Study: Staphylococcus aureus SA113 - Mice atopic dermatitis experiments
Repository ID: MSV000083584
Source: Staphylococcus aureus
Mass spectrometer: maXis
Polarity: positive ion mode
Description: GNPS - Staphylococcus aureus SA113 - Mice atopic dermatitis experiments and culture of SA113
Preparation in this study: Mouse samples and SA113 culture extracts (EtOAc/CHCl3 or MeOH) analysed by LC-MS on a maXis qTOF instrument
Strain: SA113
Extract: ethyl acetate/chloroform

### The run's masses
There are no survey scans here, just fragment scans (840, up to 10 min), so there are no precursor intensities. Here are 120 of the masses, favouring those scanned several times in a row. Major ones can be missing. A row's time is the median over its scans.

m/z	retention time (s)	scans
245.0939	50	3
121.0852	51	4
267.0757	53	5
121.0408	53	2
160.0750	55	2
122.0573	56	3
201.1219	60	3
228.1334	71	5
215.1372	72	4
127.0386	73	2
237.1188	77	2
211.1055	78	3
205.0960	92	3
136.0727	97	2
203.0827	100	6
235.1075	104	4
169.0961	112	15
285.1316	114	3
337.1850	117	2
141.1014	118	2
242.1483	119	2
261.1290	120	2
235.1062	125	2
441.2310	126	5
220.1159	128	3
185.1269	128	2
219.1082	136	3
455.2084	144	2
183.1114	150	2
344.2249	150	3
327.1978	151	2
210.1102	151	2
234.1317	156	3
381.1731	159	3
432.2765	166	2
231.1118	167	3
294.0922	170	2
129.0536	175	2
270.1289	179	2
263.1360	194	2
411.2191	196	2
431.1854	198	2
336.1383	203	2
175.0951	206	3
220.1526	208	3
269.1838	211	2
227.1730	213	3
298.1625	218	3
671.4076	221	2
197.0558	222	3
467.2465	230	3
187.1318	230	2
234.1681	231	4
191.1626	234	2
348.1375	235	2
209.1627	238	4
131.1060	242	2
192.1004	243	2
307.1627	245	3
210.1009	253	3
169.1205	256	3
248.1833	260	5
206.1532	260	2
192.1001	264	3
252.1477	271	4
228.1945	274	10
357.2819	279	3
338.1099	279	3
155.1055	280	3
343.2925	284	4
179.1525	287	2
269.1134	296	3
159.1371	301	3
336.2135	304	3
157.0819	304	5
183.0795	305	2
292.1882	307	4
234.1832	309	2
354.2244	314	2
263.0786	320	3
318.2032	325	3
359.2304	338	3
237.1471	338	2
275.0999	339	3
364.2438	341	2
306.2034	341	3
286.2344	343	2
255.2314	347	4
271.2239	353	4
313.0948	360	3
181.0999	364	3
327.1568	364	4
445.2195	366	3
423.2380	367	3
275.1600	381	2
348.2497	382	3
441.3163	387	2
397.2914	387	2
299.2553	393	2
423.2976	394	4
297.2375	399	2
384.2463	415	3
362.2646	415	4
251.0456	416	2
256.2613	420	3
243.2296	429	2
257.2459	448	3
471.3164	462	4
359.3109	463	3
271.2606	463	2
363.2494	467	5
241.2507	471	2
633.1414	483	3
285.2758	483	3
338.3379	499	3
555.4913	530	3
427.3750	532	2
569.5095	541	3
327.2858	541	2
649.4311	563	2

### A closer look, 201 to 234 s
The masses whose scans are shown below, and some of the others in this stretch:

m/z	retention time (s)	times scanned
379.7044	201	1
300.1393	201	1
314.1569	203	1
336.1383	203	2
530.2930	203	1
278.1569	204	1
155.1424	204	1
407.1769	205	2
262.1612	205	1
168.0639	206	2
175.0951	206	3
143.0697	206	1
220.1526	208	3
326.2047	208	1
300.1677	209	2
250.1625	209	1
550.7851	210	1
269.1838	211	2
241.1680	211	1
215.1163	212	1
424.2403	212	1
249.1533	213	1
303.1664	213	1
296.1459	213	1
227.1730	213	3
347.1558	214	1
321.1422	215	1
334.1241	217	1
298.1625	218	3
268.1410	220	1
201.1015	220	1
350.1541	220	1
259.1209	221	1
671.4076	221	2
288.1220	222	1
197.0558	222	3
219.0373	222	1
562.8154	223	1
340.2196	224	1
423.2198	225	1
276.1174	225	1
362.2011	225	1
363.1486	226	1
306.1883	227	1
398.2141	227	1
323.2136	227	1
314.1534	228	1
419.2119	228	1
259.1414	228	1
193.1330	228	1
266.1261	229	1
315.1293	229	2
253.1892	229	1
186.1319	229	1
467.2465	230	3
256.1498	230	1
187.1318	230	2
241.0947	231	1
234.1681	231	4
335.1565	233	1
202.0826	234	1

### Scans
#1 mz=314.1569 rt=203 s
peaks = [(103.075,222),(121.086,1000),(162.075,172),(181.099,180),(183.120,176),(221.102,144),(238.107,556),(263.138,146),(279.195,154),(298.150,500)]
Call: Small ions: 121.086 C5H13O3+.

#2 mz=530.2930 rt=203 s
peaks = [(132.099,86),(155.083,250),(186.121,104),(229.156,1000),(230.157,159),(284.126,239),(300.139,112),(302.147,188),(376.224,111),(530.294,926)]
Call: Likely formula C27H39N5O6 ([M+H]+, ion C27H40N5O6+). A better scan would help confirm this.
Ranked candidates for C27H39N5O6 [M+H]+: 0.44 CCC(C)C(NC(=O)C1CCCN1C(=O)C(Cc1ccccc1)NC(=O)C1CCCN1C(=O)CN)C(=O)O; 0.19 CC(C)CC(NC(=O)C1CCCN1C(=O)C(Cc1ccccc1)NC(=O)C1CCCN1C(=O)CN)C(=O)O; 0.37 none of these
Peak formulas, by exact mass: 155.083 = C7H11N2O2+; 229.156 = C11H21N2O3+; 302.147 = C11H20N5O5+; 376.224 = C20H30N3O4+; 530.294 = C27H40N5O6+ (precursor)

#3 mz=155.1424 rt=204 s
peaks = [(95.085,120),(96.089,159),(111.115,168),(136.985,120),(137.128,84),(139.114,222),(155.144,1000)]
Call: Likely formula C10H18O ([M+H]+, ion C10H19O+).

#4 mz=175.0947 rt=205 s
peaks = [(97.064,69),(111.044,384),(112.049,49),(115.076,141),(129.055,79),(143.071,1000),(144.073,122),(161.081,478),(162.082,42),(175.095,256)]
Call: [M+H]+ of C8H14O4, probably Dimethyl adipate, COC(=O)CCCCC(=O)OC.
Ranked candidates for C8H14O4 [M+H]+: 0.81 Dimethyl adipate, COC(=O)CCCCC(=O)OC; 0.19 none of these
Peak formulas, by exact mass: 97.064 = C6H9O+ loss of C2H6O3; 111.044 = C6H7O2+; 115.076 = C6H11O2+ (*CCCCC(=O)OC); 129.055 = C6H9O3+ loss of C2H6O; 143.071 = C7H11O3+ loss of CH4O; 161.081 = C7H13O4+ loss of CH2; 175.095 = C8H15O4+ (precursor)

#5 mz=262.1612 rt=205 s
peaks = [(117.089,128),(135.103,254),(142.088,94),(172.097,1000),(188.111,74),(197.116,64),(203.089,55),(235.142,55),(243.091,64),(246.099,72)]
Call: Tentative formulas, best first: C12H24NO5+, score 0.20. Small ions: 142.088 C7H12NO2+.

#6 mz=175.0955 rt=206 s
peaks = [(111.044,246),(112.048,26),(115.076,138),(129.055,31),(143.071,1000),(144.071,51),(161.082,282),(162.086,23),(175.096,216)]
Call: [M+H]+ of C8H14O4, probably Dimethyl adipate, COC(=O)CCCCC(=O)OC.
Ranked candidates for C8H14O4 [M+H]+: 0.81 Dimethyl adipate, COC(=O)CCCCC(=O)OC; 0.19 none of these
Peak formulas, by exact mass: 111.044 = C6H7O2+; 115.076 = C6H11O2+ (*CCCCC(=O)OC); 143.071 = C7H11O3+ loss of CH4O; 161.082 = C7H13O4+ loss of CH2; 175.096 = C8H15O4+ (precursor)

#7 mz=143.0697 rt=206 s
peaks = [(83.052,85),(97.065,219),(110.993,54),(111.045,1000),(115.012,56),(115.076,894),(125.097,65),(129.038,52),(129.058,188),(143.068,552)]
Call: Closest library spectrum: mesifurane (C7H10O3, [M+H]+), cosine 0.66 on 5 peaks; too weak to name it. Tentative formulas, best first: C7H11O3+, score 0.87. Under C7H11O3+: assigned product ions: 115.076 C6H11O2+, 111.045 C6H7O2+, 97.065 C6H9O+. Mass differences fit CO to 115.076, CH4O to 111.045, CH2O2 to 97.065.

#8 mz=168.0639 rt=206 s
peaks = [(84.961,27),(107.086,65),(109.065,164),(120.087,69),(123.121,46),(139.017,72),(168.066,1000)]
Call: Ion formula probably C8H10NO3+.

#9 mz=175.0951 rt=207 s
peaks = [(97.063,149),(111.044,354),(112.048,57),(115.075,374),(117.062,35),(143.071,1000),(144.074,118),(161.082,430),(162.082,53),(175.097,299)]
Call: [M+H]+ of C8H14O4, probably Dimethyl adipate, COC(=O)CCCCC(=O)OC.
Ranked candidates for C8H14O4 [M+H]+: 0.81 Dimethyl adipate, COC(=O)CCCCC(=O)OC; 0.19 none of these
Peak formulas, by exact mass: 97.063 = C6H9O+ loss of C2H6O3; 111.044 = C6H7O2+; 115.075 = C6H11O2+ (*CCCCC(=O)OC); 143.071 = C7H11O3+ loss of CH4O; 161.082 = C7H13O4+ loss of CH2; 175.097 = C8H15O4+ (precursor)

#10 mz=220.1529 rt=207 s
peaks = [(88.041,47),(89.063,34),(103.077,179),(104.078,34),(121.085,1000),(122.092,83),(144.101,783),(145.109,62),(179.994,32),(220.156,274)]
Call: Likely formula C10H21NO4 ([M+H]+, ion C10H22NO4+).
Ranked candidates for C10H21NO4 [M+H]+: 0.12 2-(2-methoxyethoxy)ethyl N-butylcarbamate, CCCCNC(=O)OCCOCCOC; 0.05 2-(2-methoxyethoxy)ethyl N-(2-methylpropyl)carbamate, COCCOCCOC(=O)NCC(C)C; 0.83 none of these
Peak formulas, by exact mass: 88.041 = C3H6NO2+; 103.077 = C5H11O2+; 121.085 = C5H13O3+ loss of C5H9NO; 144.101 = C7H14NO2+ loss of C3H8O2; 220.156 = C10H22NO4+ (precursor)

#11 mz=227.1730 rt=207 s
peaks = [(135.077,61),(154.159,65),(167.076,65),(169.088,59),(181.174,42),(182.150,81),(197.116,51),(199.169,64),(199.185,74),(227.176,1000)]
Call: Composition C12H23N2O2+; not identified further. A better scan would help confirm this.

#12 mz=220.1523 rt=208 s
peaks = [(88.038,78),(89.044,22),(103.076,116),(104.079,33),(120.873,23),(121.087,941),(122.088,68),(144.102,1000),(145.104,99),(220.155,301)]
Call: Likely formula C10H21NO4 ([M+H]+, ion C10H22NO4+).
Ranked candidates for C10H21NO4 [M+H]+: 0.12 2-(2-methoxyethoxy)ethyl N-butylcarbamate, CCCCNC(=O)OCCOCCOC; 0.05 2-(2-methoxyethoxy)ethyl N-(2-methylpropyl)carbamate, COCCOCCOC(=O)NCC(C)C; 0.83 none of these
Peak formulas, by exact mass: 88.038 = C3H6NO2+; 103.076 = C5H11O2+; 121.087 = C5H13O3+ loss of C5H9NO; 144.102 = C7H14NO2+ loss of C3H8O2; 220.155 = C10H22NO4+ (precursor)

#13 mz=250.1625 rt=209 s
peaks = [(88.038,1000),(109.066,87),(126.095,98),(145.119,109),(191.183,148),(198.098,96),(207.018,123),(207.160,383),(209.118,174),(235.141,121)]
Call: Tentative formulas, best first: C11H24NO5+, score 0.21. Mass differences fit HNCO to 207.160. Small ions: 88.038 C3H6NO2+.

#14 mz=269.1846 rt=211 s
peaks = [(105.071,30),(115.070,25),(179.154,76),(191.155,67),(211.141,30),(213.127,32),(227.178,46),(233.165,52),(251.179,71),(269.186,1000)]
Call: Mass differences fit 2 H2O to 233.165, C2H2O to 227.178. Small ions: 105.071 C8H9+.

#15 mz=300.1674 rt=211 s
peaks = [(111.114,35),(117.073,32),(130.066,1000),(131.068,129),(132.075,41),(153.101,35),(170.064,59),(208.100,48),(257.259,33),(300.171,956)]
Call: Ion formula probably C17H22N3O2+.
Peak formulas, by exact mass: 130.066 = C9H8N+; 300.171 = C17H22N3O2+ (precursor)

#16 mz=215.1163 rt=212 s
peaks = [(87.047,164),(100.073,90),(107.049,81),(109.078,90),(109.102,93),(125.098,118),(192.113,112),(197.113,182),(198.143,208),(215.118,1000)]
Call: Small ions: 109.102 C8H13+.

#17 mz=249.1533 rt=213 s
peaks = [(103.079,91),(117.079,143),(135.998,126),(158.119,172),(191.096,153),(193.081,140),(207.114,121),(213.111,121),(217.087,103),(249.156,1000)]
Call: Composition C12H22N2NaO2+; not identified further. Another ion of the same compound would help confirm this.

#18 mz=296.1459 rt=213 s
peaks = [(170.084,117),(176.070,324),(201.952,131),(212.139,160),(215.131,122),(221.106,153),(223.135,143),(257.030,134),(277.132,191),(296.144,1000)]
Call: Tentative formulas, best first: C15H22NO5+, score 0.25.

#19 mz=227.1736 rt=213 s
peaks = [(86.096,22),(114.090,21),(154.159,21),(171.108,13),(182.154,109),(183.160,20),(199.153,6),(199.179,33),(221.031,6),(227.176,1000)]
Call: Likely formula C12H22N2O2 ([M+H]+, ion C12H23N2O2+).
Ranked candidates for C12H22N2O2 [M+H]+: 0.28 Cyclo(L-leucyl-leucyl), CC(C)CC1NC(=O)C(CC(C)C)NC1=O; 0.14 Cyclo-(Leu-Ile), CCC(C)C1N=C(O)C(CC(C)C)N=C1O; 0.07 cyclo(L-isoleucyl-isoleucyl), CCC(C)C1NC(=O)C(C(C)CC)NC1=O; 0.51 none of these
Peak formulas, by exact mass: 86.096 = C5H12N+; 114.090 = C6H12NO+; 154.159 = C10H20N+ loss of C2H3NO2; 182.154 = C11H20NO+ loss of CH3NO; 199.179 = C11H23N2O+ loss of CO; 227.176 = C12H23N2O2+ (precursor)

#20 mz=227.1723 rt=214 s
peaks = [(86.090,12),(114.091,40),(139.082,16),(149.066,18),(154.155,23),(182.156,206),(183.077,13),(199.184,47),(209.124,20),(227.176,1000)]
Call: Likely formula C12H22N2O2 ([M+H]+, ion C12H23N2O2+). A better scan would help confirm this.
Ranked candidates for C12H22N2O2 [M+H]+: 0.25 Cyclo(L-leucyl-leucyl), CC(C)CC1NC(=O)C(CC(C)C)NC1=O; 0.13 Cyclo-(Leu-Ile), CCC(C)C1N=C(O)C(CC(C)C)N=C1O; 0.07 cyclo(L-isoleucyl-isoleucyl), CCC(C)C1NC(=O)C(C(C)CC)NC1=O; 0.55 none of these
Peak formulas, by exact mass: 114.091 = C6H12NO+; 182.156 = C11H20NO+ loss of CH3NO; 227.176 = C12H23N2O2+ (precursor)

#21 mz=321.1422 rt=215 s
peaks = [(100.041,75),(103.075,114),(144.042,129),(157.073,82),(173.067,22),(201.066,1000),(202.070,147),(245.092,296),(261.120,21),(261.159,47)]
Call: Tentative formulas, best first: C16H21N2O5+, score 0.42. Small ions: 100.041 C4H6NO2+.

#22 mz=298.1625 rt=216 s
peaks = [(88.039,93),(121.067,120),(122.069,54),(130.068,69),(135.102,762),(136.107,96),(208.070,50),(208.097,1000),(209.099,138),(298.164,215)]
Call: Ion formula probably C15H24NO5+.
Peak formulas, by exact mass: 88.039 = C3H6NO2+; 135.102 = C6H15O3+; 208.097 = C11H14NO3+ loss of C4H10O2; 298.164 = C15H24NO5+ (precursor)

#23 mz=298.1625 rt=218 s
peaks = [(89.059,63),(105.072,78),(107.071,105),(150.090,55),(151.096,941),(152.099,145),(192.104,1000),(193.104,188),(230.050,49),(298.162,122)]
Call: Tentative formulas, best first: C15H24NO5+, score 0.61. Under C15H24NO5+: peaks explained: 192.104 C11H14NO2+, 151.096 C6H15O4+, 107.071 C4H11O3+, 89.059 C4H9O2+.

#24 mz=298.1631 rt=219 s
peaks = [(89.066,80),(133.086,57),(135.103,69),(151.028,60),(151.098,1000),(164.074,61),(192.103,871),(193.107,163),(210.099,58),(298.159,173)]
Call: Tentative formulas, best first: C15H24NO5+, score 0.60. Under C15H24NO5+: fragments: 192.103 C11H14NO2+, 151.098 C6H15O4+, 135.103 C6H15O3+, 133.086 C6H13O3+.

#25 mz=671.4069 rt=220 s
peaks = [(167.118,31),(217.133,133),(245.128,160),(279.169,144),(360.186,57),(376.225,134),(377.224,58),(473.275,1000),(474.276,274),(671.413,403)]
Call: [M+H]+ of C35H54N6O7; a weak lead is CC(C)CC(NC(=O)C(Cc1ccccc1)NC(=O)C1CCCN1C(=O)C1CCCN1C(=O)C(NC(=O)C(N)C(C)C)C(C)C)C(=O)O or something close to it.
Peak formulas, by exact mass: 217.133 = C13H17N2O+; 245.128 = C14H17N2O2+; 377.224 = C24H29N2O2+; 671.413 = C35H55N6O7+ (precursor)

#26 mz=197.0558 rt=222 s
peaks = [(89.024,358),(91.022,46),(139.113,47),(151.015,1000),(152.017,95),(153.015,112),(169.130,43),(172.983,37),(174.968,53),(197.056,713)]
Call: Tentative formulas, best first: C8H9N2O4+, score 0.20; C6H14O5P+, score 0.20. Mass differences fit C2H6O to 151.015.

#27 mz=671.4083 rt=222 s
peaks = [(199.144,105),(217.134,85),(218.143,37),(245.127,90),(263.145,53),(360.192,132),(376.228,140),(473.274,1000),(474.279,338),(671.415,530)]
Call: [M+H]+ of C35H54N6O7; a weak lead is CC(C)CC(NC(=O)C(Cc1ccccc1)NC(=O)C1CCCN1C(=O)C1CCCN1C(=O)C(NC(=O)C(N)C(C)C)C(C)C)C(=O)O or something close to it.
Peak formulas, by exact mass: 199.144 = C10H19N2O2+; 217.134 = C13H17N2O+; 671.415 = C35H55N6O7+ (precursor)

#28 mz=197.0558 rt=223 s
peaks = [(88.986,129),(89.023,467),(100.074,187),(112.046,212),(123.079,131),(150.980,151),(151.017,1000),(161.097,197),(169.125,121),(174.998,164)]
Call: Mass differences fit C2H6O to 151.017. Small ions: 89.023 C3H5O3+.

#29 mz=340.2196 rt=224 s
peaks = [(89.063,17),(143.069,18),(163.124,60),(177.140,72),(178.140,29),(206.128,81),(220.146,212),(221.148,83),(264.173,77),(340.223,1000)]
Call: Tentative formulas, best first: C17H30N3O4+, score 0.25.

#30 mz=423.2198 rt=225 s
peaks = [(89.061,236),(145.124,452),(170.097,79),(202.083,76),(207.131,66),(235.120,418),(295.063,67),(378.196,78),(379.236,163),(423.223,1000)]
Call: Mass differences fit CO2 to 379.236. Small ions: 89.061 C4H9O2+. Possible markers: 89.061 (polyethylene glycol unit).

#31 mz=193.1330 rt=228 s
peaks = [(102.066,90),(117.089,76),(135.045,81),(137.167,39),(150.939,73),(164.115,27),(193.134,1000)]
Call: Ion formula probably C11H17N2O+. A better scan would help confirm this.

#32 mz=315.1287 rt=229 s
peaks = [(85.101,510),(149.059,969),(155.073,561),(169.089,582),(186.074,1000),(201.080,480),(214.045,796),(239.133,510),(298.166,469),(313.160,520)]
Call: Small ions: 85.101 C6H13+.

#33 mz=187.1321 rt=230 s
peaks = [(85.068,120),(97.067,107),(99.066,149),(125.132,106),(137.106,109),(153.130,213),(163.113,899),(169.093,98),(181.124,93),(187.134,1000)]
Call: Small ions: 125.132 C9H17+.

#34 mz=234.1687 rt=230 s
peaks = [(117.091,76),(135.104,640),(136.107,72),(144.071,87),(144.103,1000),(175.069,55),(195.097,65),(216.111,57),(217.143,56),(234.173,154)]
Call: Likely formula C11H23NO4 ([M+H]+, ion C11H24NO4+).
Ranked candidates for C11H23NO4 [M+H]+: 0.15 CCCCNC(=O)OCCOCCOCC (in silico); 0.85 none of these
Peak formulas, by exact mass: 117.091 = C6H13O2+; 144.103 = C7H14NO2+ loss of C4H10O2; 217.143 = C11H21O4+ loss of NH3; 234.173 = C11H24NO4+ (precursor)

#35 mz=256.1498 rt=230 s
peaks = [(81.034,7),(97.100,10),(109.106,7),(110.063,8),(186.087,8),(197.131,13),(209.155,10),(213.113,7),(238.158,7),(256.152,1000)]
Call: Elutes with scan 34, and together they fit one molecule, C11H23NO4, as [M+H]+ there and [M+Na]+ here. That would make the ion C11H23NNaO4+.

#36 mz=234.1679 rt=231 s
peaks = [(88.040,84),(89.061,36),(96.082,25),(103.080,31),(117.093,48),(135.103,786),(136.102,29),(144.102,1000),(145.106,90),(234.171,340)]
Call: Likely formula C11H23NO4 ([M+H]+, ion C11H24NO4+). Class: Carboxylic acids and derivatives.
Ranked candidates for C11H23NO4 [M+H]+: 0.15 CCCCNC(=O)OCCOCCOCC (in silico); 0.85 none of these
Peak formulas, by exact mass: 88.040 = C3H6NO2+; 117.093 = C6H13O2+; 135.103 = C6H15O3+ loss of C5H9NO; 144.102 = C7H14NO2+ loss of C4H10O2; 234.171 = C11H24NO4+ (precursor)

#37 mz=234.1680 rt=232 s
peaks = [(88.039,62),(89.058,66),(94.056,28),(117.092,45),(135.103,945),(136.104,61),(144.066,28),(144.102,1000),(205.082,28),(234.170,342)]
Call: Likely formula C11H23NO4 ([M+H]+, ion C11H24NO4+). Class: Carboxylic acids and derivatives.
Ranked candidates for C11H23NO4 [M+H]+: 0.15 CCCCNC(=O)OCCOCCOCC (in silico); 0.85 none of these
Peak formulas, by exact mass: 88.039 = C3H6NO2+; 89.058 = C4H9O2+; 117.092 = C6H13O2+; 135.103 = C6H15O3+ loss of C5H9NO; 144.102 = C7H14NO2+ loss of C4H10O2; 234.170 = C11H24NO4+ (precursor)

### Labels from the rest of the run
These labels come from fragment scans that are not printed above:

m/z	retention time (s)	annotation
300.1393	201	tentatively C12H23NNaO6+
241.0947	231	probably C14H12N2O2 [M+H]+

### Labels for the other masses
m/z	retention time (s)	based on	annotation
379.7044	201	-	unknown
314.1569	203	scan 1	unknown
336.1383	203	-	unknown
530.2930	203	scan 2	probably C27H39N5O6 [M+H]+
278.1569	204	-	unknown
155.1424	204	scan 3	probably C10H18O [M+H]+
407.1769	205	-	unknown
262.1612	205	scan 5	unknown
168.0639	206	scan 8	tentatively C8H10NO3+
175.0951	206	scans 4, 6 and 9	likely Dimethyl adipate, C8H14O4 [M+H]+, usually a lab contaminant
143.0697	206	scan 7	unknown
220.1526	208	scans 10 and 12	probably C10H21NO4 [M+H]+
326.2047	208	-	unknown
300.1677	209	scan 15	tentatively C17H22N3O2+
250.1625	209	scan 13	unknown
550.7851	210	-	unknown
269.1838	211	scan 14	unknown
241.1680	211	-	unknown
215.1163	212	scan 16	unknown
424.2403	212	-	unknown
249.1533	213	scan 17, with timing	probably [M+Na]+ of the molecule that gives 227.1730 (C12H22N2O2)
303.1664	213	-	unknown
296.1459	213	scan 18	unknown
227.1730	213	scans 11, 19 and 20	probably C12H22N2O2 [M+H]+
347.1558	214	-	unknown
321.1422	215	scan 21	unknown
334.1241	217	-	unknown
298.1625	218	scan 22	tentatively C15H24NO5+
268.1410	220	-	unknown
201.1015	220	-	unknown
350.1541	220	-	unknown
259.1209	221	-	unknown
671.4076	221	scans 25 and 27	tentatively CC(C)CC(NC(=O)C(Cc1ccccc1)NC(=O)C1CCCN1C(=O)C1CCCN1C(=O)C(NC(=O)C(N)C(C)C)C(C)C)C(=O)O or an isomer, C35H54N6O7 [M+H]+
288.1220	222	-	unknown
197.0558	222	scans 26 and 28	unknown
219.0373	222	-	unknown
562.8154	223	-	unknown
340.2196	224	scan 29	unknown
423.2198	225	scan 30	unknown
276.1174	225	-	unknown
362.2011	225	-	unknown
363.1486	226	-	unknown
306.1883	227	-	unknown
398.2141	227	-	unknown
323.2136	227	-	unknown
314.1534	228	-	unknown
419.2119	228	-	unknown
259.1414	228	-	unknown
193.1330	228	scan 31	tentatively C11H17N2O+
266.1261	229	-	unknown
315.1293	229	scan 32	unknown
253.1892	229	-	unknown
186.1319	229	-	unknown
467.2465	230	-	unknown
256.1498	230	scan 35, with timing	probably [M+Na]+ of the molecule that gives 234.1681 (C11H23NO4)
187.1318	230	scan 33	unknown
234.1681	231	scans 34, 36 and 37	probably C11H23NO4 [M+H]+
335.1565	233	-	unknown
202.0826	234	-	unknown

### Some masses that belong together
- At 213 s, 2 masses probably come from one molecule, C12H22N2O2: 227.1730 [M+H]+ and 249.1533 [M+Na]+.
- At 231 s, 2 masses probably come from one molecule, C11H23NO4: 234.1681 [M+H]+ and 256.1498 [M+Na]+.